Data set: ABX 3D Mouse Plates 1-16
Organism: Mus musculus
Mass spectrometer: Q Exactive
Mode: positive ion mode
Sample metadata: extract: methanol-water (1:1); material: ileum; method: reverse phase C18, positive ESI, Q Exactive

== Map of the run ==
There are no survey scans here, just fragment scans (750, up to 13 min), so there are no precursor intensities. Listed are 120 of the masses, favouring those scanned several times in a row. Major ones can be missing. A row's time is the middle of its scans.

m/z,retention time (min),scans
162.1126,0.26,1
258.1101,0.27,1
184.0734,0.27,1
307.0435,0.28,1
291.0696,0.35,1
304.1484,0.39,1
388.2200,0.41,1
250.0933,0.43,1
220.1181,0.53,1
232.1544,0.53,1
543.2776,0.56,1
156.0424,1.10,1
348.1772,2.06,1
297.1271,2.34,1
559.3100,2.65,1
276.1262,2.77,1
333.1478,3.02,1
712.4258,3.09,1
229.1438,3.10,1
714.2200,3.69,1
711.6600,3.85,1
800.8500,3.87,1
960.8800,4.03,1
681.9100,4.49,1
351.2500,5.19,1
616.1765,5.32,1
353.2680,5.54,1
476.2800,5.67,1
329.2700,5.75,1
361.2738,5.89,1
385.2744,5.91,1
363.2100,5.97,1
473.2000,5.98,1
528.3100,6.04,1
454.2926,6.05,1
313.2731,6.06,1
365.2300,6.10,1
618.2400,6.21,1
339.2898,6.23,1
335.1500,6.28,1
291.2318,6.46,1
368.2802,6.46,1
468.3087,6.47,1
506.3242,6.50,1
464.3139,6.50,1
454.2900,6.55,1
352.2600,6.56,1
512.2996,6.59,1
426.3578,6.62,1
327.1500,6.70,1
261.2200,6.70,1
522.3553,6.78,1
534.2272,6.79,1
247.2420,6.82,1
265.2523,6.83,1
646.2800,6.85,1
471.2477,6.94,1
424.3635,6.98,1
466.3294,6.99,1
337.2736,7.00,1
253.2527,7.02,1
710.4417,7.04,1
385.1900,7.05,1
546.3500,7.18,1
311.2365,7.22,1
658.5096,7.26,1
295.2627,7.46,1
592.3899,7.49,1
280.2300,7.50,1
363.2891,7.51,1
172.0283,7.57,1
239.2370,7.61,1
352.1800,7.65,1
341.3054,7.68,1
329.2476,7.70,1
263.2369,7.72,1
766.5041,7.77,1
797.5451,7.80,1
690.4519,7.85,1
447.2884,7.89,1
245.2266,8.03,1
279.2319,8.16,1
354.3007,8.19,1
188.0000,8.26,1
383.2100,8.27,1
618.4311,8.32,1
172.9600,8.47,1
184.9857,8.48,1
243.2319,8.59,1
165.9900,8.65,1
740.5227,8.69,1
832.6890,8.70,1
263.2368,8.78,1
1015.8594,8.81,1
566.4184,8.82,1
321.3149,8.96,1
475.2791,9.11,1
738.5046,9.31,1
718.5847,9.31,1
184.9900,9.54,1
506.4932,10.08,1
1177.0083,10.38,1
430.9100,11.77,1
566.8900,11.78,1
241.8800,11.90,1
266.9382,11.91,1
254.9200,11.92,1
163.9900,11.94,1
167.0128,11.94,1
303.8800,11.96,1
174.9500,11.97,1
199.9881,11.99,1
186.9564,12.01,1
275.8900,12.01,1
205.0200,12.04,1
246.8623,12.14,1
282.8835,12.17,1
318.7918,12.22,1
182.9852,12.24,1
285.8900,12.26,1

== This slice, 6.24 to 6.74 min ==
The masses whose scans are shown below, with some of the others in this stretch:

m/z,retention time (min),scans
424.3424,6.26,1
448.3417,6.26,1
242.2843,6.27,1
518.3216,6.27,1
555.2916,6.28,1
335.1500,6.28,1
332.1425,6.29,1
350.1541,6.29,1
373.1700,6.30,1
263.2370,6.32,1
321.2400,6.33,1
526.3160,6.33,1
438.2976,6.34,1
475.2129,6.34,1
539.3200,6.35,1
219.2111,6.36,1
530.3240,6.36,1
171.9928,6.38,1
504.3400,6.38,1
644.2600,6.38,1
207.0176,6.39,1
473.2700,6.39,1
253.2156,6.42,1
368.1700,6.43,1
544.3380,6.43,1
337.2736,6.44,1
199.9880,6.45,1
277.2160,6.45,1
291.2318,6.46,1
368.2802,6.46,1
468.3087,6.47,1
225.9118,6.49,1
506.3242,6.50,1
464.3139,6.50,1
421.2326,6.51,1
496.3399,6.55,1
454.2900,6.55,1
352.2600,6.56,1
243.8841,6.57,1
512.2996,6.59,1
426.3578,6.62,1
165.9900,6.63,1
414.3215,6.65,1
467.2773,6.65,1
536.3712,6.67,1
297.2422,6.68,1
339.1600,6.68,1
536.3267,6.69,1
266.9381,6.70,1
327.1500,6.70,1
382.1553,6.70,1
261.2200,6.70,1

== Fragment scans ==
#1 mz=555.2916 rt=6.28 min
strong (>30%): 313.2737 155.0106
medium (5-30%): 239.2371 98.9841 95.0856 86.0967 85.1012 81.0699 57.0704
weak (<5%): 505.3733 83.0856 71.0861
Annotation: A weak lead: LPI 16:0, C25H49O12P, [M+H-H2O]+. Confidence 0.64.
Fragment ions:
- m/z 57.0704 C4H9+
- m/z 71.0861 C5H11+
- m/z 81.0699 C6H9+
- m/z 83.0856 C6H11+
- m/z 85.1012 C6H13+
- m/z 95.0856 C7H11+
- m/z 98.9841 H4O4P+
- m/z 155.0106 C3H8O5P+
- m/z 239.2371 C16H31O+
- m/z 313.2737 C19H37O3+

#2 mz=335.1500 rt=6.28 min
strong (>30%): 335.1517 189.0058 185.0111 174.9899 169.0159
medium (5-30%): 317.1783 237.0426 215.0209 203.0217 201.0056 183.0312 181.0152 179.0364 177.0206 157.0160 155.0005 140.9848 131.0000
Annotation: Probably not a sample metabolite as such: nickel adduct ion, NiC16H27N3O+. Confidence 0.84.

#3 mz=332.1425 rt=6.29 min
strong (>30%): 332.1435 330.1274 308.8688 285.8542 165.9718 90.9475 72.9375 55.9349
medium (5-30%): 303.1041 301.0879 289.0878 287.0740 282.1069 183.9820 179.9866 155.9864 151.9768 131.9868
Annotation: Probably not a sample metabolite as such: iron adduct ion, FeC18H28O2+. Confidence 0.89.

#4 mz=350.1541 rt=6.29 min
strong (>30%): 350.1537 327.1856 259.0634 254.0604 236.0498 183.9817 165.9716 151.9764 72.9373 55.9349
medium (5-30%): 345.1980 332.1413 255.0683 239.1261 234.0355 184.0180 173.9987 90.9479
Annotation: Probably not a sample metabolite as such: iron adduct ion, FeC18H30O3+. Confidence 0.92.

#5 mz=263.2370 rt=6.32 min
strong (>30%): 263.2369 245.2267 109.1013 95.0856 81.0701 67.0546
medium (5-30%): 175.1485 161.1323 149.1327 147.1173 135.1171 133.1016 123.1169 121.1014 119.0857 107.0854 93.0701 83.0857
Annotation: Composition C18H31O+; not identified further. Confidence 1.00. Class: Fatty Acyls.
Fragment ions:
- m/z 67.0546 C5H7+
- m/z 81.0701 C6H9+
- m/z 83.0857 C6H11+
- m/z 93.0701 C7H9+
- m/z 95.0856 C7H11+
- m/z 107.0854 C8H11+
- m/z 109.1013 C8H13+
- m/z 119.0857 C9H11+
- m/z 121.1014 C9H13+
- m/z 123.1169 C9H15+
- m/z 133.1016 C10H13+
- m/z 135.1171 C10H15+
- m/z 147.1173 C11H15+
- m/z 149.1327 C11H17+
- m/z 161.1323 C12H17+
- m/z 175.1485 C13H19+
- m/z 245.2267 C18H29+
- m/z 263.2369 precursor

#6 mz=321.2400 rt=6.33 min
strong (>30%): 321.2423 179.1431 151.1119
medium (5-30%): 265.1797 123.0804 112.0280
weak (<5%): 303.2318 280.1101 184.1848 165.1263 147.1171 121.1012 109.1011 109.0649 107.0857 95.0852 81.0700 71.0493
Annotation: Ion formula probably C18H34NaO3+. Another ion of the same compound would help confirm this. Confidence 0.89.
Fragment ions:
- m/z 95.0852 C7H11+
- m/z 109.0649 C7H9O+
- m/z 109.1011 C8H13+
- m/z 123.0804 C8H11O+
- m/z 151.1119 C10H15O+
- m/z 179.1431 C12H19O+
- m/z 321.2423 precursor

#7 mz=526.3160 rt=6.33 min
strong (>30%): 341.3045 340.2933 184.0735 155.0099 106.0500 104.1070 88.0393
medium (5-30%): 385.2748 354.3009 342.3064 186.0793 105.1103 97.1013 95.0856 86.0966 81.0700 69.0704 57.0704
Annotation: A weak lead: LPS 18:0, C24H48NO9P, [M+H]+. Confidence 0.61.
Fragment ions:
- m/z 57.0704 C4H9+
- m/z 69.0704 C5H9+
- m/z 81.0700 C6H9+
- m/z 86.0966 C5H12N+
- m/z 88.0393 C3H6NO2+
- m/z 95.0856 C7H11+
- m/z 97.1013 C7H13+
- m/z 104.1070 C5H14NO+
- m/z 106.0500 C3H8NO3+
- m/z 155.0099 C3H8O5P+
- m/z 184.0735 C5H15NO4P+
- m/z 341.3045 C21H41O3+
- m/z 354.3009 C21H40NO3+

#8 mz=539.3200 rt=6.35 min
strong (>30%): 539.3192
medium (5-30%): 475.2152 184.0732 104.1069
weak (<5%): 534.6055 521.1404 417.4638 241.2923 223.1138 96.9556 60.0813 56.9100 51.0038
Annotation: Small ions: 104.1069 C5H14NO+, 60.0813 C3H10N+. Often a marker: 104.1069 (choline); isomers are possible.

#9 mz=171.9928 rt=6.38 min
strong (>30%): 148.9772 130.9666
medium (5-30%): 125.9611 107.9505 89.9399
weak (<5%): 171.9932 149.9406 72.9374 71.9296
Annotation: Likely inorganic or metal-containing ion. Confidence 0.80.

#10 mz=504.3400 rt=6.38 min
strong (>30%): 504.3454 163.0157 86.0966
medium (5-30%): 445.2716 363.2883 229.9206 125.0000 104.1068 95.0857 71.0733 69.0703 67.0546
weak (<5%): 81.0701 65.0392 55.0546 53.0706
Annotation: A weak lead: LPC O-16:0, C24H52NO6P, [M+Na]+. This scan alone may not settle the call. Confidence 0.63.
Fragment ions:
- m/z 65.0392 C5H5+
- m/z 67.0546 C5H7+
- m/z 69.0703 C5H9+
- m/z 81.0701 C6H9+
- m/z 86.0966 C5H12N+
- m/z 95.0857 C7H11+
- m/z 104.1068 C5H14NO+
- m/z 504.3454 precursor

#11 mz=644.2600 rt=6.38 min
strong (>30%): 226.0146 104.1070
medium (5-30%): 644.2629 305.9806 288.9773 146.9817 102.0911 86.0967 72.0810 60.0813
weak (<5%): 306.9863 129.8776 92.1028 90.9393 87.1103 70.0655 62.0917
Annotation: Candidate ion formulas, none certain: C31H44NNaO10P+ 0.15. Small ions: 104.1070 C5H14NO+, 86.0967 C5H12N+, 72.0810 C4H10N+, 60.0813 C3H10N+. Often a marker: 104.1070 (choline), 86.0967 (leucine or isoleucine immonium); isomers are possible.

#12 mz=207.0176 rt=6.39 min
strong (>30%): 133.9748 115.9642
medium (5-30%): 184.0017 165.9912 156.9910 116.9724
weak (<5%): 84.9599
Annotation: Likely inorganic or metal-containing ion. This scan alone may not settle the call. Confidence 0.78.

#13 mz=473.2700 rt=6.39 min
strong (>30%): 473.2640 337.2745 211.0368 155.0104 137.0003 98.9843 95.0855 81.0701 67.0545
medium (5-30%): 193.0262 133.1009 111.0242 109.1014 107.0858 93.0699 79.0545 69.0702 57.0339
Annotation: Small ions: 133.1009 C10H13+, 109.1014 C8H13+, 107.0858 C8H11+, 95.0855 C7H11+, 93.0699 C7H9+, 81.0701 C6H9+, 79.0545 C6H7+, 69.0702 C5H9+, 67.0545 C5H7+, 57.0339 C3H5O+.

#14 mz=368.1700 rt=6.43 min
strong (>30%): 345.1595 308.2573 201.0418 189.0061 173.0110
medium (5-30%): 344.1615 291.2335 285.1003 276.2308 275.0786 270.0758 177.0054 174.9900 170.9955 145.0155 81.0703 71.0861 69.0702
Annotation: Small ions: 81.0703 C6H9+, 71.0861 C5H11+, 69.0702 C5H9+.

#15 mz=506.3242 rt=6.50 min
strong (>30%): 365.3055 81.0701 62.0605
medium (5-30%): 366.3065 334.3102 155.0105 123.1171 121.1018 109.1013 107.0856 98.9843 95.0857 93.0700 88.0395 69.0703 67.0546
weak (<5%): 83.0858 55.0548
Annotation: lysophosphatidylethanolamine; LPE 20:2; C25H48NO7P; [M+H]+.
Fragment ions:
- m/z 55.0548 C4H7+
- m/z 62.0605 C2H8NO+
- m/z 67.0546 C5H7+
- m/z 69.0703 C5H9+
- m/z 81.0701 C6H9+
- m/z 83.0858 C6H11+
- m/z 88.0395 C3H6NO2+
- m/z 93.0700 C7H9+
- m/z 95.0857 C7H11+
- m/z 98.9843 H4O4P+
- m/z 107.0856 C8H11+
- m/z 109.1013 C8H13+
- m/z 121.1018 C9H13+
- m/z 123.1171 C9H15+
- m/z 155.0105 C3H8O5P+
- m/z 334.3102 C22H40NO+
- m/z 365.3055 C23H41O3+

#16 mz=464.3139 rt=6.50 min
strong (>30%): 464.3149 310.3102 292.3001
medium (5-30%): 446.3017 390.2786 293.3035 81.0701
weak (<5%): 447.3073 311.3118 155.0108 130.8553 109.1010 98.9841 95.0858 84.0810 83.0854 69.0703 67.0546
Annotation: Likely formula C23H46NO6P ([M+H]+, ion C23H47NO6P+). Confidence 0.97. Class: Glycerophospholipids.
Fragment ions:
- m/z 81.0701 C6H9+
- m/z 95.0858 C7H11+
- m/z 109.1010 C8H13+
- m/z 155.0108 C3H8O5P+
- m/z 292.3001 C20H38N+
- m/z 310.3102 C20H40NO+
- m/z 390.2786 C20H41NO4P+
- m/z 446.3017 C23H45NO5P+
- m/z 464.3149 precursor
Ranked candidates for C23H46NO6P [M+H]+:
- CCCCCC=CCC=CCCCCCCCCNCCOP(=O)(O)OCC(O)CO (in silico) 13%
- none of these 87%

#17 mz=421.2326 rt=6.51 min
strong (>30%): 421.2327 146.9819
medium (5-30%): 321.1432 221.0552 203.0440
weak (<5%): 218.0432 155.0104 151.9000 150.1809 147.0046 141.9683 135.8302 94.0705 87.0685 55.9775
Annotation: Likely formula C18H39O7P ([M+Na]+, ion C18H39NaO7P+). Confidence 0.99. Class: Organic phosphoric acids and derivatives.
Fragment ions:
- m/z 146.9819 C2H5NaO4P+
- m/z 203.0440 C6H13NaO4P+
- m/z 221.0552 C6H15NaO5P+
- m/z 321.1432 C12H27NaO6P+
- m/z 421.2327 precursor
Ranked candidates for C18H39O7P [M+Na]+:
- Tri(butoxyethyl)phosphate, CCCCOCCOP(=O)(OCCOCCCC)OCCOCCCC 17%
- none of these 83%

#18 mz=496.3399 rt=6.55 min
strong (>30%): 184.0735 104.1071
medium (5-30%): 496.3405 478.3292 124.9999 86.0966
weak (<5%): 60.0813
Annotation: [M+H]+ of LPC 16:0, C24H50NO7P (rule-based lipid annotation).
Fragment ions:
- m/z 60.0813 C3H10N+
- m/z 86.0966 C5H12N+
- m/z 104.1071 C5H14NO+
- m/z 124.9999 C2H6O4P+
- m/z 184.0735 C5H15NO4P+
- m/z 478.3292 C24H49NO6P+
- m/z 496.3405 precursor

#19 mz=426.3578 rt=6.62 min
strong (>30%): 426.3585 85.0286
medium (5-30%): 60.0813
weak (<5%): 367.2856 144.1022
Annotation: Composition C25H48NO4+; not identified further. Confidence 1.00. Class: Fatty Acyls.
Fragment ions:
- m/z 60.0813 C3H10N+
- m/z 85.0286 C4H5O2+
- m/z 426.3585 precursor

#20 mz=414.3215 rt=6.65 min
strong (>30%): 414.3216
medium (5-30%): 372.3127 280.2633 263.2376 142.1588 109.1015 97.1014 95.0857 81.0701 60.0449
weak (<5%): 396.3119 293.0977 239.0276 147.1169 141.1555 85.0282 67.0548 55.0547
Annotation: Ion formula probably C23H44NO5+. Confidence 0.59.
Fragment ions:
- m/z 55.0547 C4H7+
- m/z 60.0449 C2H6NO+
- m/z 67.0548 C5H7+
- m/z 81.0701 C6H9+
- m/z 85.0282 C4H5O2+
- m/z 95.0857 C7H11+
- m/z 97.1014 C7H13+
- m/z 109.1015 C8H13+
- m/z 142.1588 C9H20N+
- m/z 147.1169 C11H15+
- m/z 263.2376 C18H31O+
- m/z 280.2633 C18H34NO+
- m/z 372.3127 C21H42NO4+
- m/z 396.3119 C23H42NO4+
- m/z 414.3216 precursor

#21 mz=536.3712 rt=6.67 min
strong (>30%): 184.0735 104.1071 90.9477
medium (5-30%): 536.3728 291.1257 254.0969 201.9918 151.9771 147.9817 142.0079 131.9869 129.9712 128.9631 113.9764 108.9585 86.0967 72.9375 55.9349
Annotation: Lipid: LPC 19:1 (C27H54NO7P, [M+H]+). The chain is known only by its carbons and double bonds.
Fragment ions:
- m/z 86.0967 C5H12N+
- m/z 104.1071 C5H14NO+
- m/z 184.0735 C5H15NO4P+
- m/z 536.3728 precursor

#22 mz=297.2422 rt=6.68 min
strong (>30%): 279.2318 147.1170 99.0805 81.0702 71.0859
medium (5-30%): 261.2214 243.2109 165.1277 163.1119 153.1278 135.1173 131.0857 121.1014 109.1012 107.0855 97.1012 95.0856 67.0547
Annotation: Composition C18H33O3+; not identified further. Confidence 1.00.
Fragment ions:
- m/z 67.0547 C5H7+
- m/z 71.0859 C5H11+
- m/z 81.0702 C6H9+
- m/z 95.0856 C7H11+
- m/z 97.1012 C7H13+
- m/z 99.0805 C6H11O+
- m/z 107.0855 C8H11+
- m/z 109.1012 C8H13+
- m/z 121.1014 C9H13+
- m/z 131.0857 C10H11+
- m/z 135.1173 C10H15+
- m/z 147.1170 C11H15+
- m/z 153.1278 C10H17O+
- m/z 163.1119 C11H15O+
- m/z 165.1277 C11H17O+
- m/z 243.2109 C18H27+
- m/z 261.2214 C18H29O+
- m/z 279.2318 C18H31O2+

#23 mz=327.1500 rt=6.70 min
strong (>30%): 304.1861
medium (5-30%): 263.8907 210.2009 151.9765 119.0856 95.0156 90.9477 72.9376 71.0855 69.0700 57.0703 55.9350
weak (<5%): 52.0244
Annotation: Small ions: 119.0856 C9H11+, 71.0855 C5H11+, 69.0700 C5H9+, 57.0703 C4H9+.

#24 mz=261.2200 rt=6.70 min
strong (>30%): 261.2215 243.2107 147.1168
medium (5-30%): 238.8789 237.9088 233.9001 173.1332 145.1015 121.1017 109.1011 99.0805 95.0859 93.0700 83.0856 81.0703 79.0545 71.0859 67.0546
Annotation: Composition C18H29O+; not identified further. Confidence 1.00.
Fragment ions:
- m/z 67.0546 C5H7+
- m/z 71.0859 C5H11+
- m/z 79.0545 C6H7+
- m/z 81.0703 C6H9+
- m/z 83.0856 C6H11+
- m/z 93.0700 C7H9+
- m/z 95.0859 C7H11+
- m/z 99.0805 C6H11O+
- m/z 109.1011 C8H13+
- m/z 121.1017 C9H13+
- m/z 145.1015 C11H13+
- m/z 147.1168 C11H15+
- m/z 173.1332 C13H17+
- m/z 243.2107 C18H27+
- m/z 261.2215 precursor

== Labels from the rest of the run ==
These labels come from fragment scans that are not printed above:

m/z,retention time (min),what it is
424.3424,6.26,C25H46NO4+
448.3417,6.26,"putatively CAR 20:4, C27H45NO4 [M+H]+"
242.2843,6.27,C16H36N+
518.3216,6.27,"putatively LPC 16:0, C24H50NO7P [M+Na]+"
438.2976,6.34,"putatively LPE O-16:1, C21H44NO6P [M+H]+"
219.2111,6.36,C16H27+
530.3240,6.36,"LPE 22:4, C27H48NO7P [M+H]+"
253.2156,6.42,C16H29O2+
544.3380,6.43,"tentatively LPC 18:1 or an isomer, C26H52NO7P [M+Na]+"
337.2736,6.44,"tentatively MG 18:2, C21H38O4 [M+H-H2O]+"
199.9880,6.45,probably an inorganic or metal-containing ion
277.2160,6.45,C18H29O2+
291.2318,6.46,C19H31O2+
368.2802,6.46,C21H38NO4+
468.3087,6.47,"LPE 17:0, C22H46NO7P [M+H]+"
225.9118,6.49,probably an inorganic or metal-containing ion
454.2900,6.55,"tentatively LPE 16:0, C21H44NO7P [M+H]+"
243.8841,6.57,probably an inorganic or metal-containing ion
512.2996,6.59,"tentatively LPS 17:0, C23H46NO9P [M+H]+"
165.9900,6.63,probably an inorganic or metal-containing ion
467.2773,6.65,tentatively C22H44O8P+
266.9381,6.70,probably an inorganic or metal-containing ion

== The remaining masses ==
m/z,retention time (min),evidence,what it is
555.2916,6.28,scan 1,"tentatively LPI 16:0, C25H49O12P [M+H-H2O]+"
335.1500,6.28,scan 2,probably a nickel adduct ion
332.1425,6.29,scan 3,probably an iron adduct ion
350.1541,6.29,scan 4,probably an iron adduct ion
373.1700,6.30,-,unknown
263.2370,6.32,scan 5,C18H31O+
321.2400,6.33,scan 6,tentatively C18H34NaO3+
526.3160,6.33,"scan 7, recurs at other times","tentatively LPS 18:0, C24H48NO9P [M+H]+ (perhaps background, or a peak's tail)"
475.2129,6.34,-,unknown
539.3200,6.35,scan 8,unknown
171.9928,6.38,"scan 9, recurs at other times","probably an inorganic or metal-containing ion (perhaps background, or a peak's tail)"
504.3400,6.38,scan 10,"tentatively LPC O-16:0, C24H52NO6P [M+Na]+"
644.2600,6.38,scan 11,unknown
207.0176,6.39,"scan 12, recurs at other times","probably an inorganic or metal-containing ion (perhaps background, or a peak's tail)"
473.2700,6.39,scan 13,unknown
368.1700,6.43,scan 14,unknown
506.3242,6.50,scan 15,"LPE 20:2, C25H48NO7P [M+H]+"
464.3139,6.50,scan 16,probably C23H46NO6P [M+H]+
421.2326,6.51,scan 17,probably C18H39O7P [M+Na]+
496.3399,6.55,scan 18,"LPC 16:0, C24H50NO7P [M+H]+"
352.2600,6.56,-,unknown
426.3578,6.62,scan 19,C25H48NO4+
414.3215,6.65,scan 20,tentatively C23H44NO5+
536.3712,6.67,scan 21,"LPC 19:1, C27H54NO7P [M+H]+"
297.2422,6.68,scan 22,C18H33O3+
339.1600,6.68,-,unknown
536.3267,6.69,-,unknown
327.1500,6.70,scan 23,unknown
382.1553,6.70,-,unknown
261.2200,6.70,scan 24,C18H29O+